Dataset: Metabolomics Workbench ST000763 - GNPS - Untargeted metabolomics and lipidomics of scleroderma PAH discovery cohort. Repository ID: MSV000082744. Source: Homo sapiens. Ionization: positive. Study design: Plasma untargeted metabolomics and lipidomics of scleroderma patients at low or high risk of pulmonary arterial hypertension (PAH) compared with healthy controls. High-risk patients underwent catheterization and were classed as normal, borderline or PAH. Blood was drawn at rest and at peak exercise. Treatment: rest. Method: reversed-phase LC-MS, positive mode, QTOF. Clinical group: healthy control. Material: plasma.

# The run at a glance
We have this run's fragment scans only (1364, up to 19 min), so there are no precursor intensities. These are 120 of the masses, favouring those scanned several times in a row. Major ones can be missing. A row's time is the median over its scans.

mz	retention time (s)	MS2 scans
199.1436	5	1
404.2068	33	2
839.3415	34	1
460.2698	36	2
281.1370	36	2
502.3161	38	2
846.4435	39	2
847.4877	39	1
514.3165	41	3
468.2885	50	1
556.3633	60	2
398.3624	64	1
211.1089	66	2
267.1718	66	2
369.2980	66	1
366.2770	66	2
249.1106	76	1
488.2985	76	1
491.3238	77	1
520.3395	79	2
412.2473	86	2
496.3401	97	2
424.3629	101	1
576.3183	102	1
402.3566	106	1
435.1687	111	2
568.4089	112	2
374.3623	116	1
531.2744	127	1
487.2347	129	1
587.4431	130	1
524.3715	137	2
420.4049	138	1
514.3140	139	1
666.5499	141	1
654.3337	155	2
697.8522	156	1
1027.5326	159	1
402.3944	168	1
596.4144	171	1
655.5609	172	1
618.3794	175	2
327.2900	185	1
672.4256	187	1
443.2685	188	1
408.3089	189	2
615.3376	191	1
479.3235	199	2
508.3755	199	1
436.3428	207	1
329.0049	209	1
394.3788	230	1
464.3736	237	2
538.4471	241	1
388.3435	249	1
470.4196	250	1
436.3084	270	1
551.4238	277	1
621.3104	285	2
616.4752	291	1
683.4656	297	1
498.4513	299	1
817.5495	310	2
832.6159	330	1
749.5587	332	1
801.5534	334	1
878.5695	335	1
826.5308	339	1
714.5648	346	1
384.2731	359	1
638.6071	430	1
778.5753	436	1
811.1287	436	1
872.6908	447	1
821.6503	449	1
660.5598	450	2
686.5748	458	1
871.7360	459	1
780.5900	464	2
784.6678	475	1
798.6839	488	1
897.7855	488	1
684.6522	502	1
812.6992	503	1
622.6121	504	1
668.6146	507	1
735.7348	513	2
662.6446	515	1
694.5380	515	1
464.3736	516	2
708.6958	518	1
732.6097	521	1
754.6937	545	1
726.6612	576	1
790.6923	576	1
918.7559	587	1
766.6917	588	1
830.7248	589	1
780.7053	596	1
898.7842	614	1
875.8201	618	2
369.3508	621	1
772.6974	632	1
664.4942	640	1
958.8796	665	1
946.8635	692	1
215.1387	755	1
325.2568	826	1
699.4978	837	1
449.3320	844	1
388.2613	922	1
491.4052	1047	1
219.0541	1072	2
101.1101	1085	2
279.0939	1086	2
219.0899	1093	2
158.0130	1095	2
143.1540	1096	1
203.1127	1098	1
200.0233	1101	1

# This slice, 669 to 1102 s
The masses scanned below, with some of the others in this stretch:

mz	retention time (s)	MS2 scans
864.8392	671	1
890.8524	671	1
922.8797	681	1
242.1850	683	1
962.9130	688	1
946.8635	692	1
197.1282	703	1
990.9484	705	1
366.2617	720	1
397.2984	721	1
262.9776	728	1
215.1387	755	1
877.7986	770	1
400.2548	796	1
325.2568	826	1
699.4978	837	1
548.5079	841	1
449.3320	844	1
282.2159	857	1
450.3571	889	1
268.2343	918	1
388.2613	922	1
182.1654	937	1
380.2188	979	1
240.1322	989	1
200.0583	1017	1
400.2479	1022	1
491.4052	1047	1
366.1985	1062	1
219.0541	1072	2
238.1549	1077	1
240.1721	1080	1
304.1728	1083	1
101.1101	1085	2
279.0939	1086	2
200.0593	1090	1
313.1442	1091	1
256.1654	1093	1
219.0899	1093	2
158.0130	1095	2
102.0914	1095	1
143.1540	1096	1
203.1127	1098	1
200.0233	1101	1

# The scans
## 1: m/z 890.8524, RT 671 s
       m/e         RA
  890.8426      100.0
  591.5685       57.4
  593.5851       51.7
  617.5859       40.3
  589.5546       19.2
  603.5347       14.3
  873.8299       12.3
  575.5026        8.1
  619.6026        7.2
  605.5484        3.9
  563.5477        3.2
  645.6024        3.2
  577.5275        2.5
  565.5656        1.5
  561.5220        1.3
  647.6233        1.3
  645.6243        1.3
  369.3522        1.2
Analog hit: TG 56:2 | [M+NH4]+ | delta -42.0106 | -C2H2O. Likely C57H108O5, observed as [M+NH4]+. The formula is firmer than the structure.
Peak assignments:
  617.5859 C41H77O3+
  605.5484 C39H73O4+
  593.5851 C39H77O3+
  591.5685 C39H75O3+
  589.5546 C39H73O3+
  561.5220 C37H69O3+

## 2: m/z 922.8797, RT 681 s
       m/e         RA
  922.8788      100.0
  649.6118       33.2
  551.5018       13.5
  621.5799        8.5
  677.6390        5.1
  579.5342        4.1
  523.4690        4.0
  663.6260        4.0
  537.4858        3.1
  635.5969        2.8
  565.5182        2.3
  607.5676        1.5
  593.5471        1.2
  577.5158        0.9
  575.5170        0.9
triacylglycerol; TG 55:0; C58H112O6; [M+NH4]+.
Peak assignments:
  922.8788 C58H116NO6+ precursor
  663.6260 C43H83O4+
  649.6118 C42H81O4+
  635.5969 C41H79O4+
  621.5799 C40H77O4+
  607.5676 C39H75O4+
  579.5342 C37H71O4+
  565.5182 C36H69O4+
  551.5018 C35H67O4+
  537.4858 C34H65O4+

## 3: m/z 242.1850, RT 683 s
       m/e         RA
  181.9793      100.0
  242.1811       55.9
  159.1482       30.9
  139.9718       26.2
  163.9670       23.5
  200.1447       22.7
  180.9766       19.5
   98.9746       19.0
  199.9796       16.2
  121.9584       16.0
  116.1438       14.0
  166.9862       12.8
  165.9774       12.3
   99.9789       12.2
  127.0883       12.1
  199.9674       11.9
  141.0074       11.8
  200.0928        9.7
Small ions: 116.1438 C7H18N+.

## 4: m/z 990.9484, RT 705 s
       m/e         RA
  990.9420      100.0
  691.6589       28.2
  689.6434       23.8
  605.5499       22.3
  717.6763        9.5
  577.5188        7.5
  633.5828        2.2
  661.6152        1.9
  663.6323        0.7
Best ion formula, uncertain: C63H124NO6+.
Peak assignments:
  990.9420 C63H124NO6+ precursor
  717.6763 C47H89O4+
  691.6589 C45H87O4+
  689.6434 C45H85O4+
  661.6152 C43H81O4+
  633.5828 C41H77O4+
  605.5499 C39H73O4+
  577.5188 C37H69O4+

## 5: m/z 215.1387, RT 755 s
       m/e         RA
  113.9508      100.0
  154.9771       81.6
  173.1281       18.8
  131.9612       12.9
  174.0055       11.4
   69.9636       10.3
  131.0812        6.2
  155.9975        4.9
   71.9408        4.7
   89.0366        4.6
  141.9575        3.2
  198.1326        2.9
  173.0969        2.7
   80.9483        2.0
Best ion formula, uncertain: C10H19N2O3+. This spectrum alone may not be enough to confirm it. Much of the strong signal is not assigned to this ion.

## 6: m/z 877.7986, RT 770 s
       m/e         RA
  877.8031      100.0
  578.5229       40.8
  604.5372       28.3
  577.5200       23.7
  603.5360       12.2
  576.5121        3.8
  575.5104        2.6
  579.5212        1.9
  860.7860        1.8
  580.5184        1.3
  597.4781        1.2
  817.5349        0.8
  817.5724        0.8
Best ion formula, uncertain: C55H106NO6+. What was isolated is the M+1 isotope of that ion.

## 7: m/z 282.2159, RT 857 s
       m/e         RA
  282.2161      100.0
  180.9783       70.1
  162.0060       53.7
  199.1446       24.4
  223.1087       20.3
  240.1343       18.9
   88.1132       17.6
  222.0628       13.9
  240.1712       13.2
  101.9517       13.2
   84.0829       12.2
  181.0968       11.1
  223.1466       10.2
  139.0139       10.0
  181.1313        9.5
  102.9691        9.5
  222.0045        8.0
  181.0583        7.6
Small ions: 88.1132 C5H14N+.

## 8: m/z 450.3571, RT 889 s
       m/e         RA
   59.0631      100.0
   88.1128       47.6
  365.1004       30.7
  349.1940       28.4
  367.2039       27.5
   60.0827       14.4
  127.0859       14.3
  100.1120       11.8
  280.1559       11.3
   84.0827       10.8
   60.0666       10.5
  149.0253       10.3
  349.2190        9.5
Small ions: 100.1120 C6H14N+, 88.1128 C5H14N+.

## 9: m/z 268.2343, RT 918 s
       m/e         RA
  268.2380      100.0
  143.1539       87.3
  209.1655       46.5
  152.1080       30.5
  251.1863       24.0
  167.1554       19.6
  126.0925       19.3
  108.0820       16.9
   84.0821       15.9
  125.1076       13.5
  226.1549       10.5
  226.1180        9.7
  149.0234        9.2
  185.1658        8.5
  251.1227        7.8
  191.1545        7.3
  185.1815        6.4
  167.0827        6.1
Small ions: 143.1539 C8H19N2+.

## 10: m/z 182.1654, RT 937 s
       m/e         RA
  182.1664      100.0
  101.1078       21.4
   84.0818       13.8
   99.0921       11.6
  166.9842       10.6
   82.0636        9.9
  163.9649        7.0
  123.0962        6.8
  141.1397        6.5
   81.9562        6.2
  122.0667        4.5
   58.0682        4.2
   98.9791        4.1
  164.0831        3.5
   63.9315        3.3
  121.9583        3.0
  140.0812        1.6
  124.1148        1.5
Best ion formula, uncertain: C10H20N3+.

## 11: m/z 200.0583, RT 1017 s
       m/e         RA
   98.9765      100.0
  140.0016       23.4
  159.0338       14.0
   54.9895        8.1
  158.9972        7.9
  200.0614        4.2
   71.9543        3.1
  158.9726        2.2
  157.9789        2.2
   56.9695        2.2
Probably not a sample metabolite as such: calcium adduct ion, CaC7H14NO3+.

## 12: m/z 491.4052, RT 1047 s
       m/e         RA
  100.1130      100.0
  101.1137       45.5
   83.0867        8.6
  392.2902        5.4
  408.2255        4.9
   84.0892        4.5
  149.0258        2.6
Small ions: 100.1130 C6H14N+, 83.0867 C6H11+.

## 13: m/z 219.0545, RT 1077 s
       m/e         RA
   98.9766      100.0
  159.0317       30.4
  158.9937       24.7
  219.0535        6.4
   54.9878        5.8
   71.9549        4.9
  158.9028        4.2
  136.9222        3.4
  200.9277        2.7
Likely metal adduct ion.

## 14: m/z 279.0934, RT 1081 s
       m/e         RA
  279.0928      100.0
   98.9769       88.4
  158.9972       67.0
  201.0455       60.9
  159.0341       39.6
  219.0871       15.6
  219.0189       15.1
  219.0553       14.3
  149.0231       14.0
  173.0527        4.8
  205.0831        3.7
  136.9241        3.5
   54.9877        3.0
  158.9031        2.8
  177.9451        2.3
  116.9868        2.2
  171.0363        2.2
Composition C18H16OP+; not identified further. Much of the strong signal is not assigned to this ion.

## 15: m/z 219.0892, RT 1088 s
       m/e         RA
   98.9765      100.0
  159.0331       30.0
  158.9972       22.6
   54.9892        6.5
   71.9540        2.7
Likely metal adduct ion.

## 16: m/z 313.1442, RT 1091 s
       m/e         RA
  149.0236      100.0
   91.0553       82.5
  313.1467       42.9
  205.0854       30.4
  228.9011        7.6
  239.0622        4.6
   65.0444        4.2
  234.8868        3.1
[M+H]+ of C19H20O4; probably Benzyl butyl phthalate, CCCCOC(=O)c1ccccc1C(=O)OCc1ccccc1 or a near isomer.
Structure candidates for C19H20O4 [M+H]+, most likely first:
  Benzyl butyl phthalate, CCCCOC(=O)c1ccccc1C(=O)OCc1ccccc1 45%
  not listed 55%
Peak assignments:
  313.1467 C19H21O4+ precursor
  205.0854 C12H13O3+
  149.0236 C8H5O3+
  91.0553 C7H7+

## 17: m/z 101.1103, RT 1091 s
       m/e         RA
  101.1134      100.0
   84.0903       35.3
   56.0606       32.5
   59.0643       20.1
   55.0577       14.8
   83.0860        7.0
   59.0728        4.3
Losses from the precursor: C3H6 to 59.0643.

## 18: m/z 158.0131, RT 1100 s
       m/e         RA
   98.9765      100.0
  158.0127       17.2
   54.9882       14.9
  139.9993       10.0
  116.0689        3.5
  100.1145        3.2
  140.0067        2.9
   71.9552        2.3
Likely inorganic or metal-containing ion.

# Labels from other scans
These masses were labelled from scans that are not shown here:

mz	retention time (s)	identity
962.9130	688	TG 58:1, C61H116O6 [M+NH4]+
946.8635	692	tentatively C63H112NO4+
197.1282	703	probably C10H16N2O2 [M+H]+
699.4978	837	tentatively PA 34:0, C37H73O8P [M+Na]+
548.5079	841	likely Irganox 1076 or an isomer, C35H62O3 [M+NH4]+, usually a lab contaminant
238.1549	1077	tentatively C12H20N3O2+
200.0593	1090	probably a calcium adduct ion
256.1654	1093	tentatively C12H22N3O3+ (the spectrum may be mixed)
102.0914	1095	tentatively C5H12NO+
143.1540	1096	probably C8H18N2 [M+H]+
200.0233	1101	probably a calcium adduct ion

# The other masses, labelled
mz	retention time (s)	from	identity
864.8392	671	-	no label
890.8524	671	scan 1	probably C57H108O5 [M+NH4]+
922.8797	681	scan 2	TG 55:0, C58H112O6 [M+NH4]+
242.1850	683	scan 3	no label
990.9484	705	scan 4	tentatively C63H124NO6+
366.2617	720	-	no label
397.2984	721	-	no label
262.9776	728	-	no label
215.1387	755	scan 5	tentatively C10H19N2O3+ (the spectrum may be mixed)
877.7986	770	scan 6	perhaps an isotope peak of C55H106NO6+
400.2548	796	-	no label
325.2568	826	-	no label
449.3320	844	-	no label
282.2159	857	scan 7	no label
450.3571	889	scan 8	no label
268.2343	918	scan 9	no label
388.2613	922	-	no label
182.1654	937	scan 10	tentatively C10H20N3+
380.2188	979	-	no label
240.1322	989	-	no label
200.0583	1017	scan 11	probably a calcium adduct ion
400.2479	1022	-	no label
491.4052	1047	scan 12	no label
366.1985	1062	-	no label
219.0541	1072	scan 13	probably a metal adduct ion
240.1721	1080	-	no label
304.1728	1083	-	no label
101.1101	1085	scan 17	no label
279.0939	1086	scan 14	probably C18H16OP+ (the spectrum may be mixed)
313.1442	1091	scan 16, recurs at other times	likely Benzyl butyl phthalate or an isomer, C19H20O4 [M+H]+, usually a lab contaminant (perhaps background, or a peak's tail)
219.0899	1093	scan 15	probably a metal adduct ion
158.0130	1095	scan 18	probably an inorganic or metal-containing ion
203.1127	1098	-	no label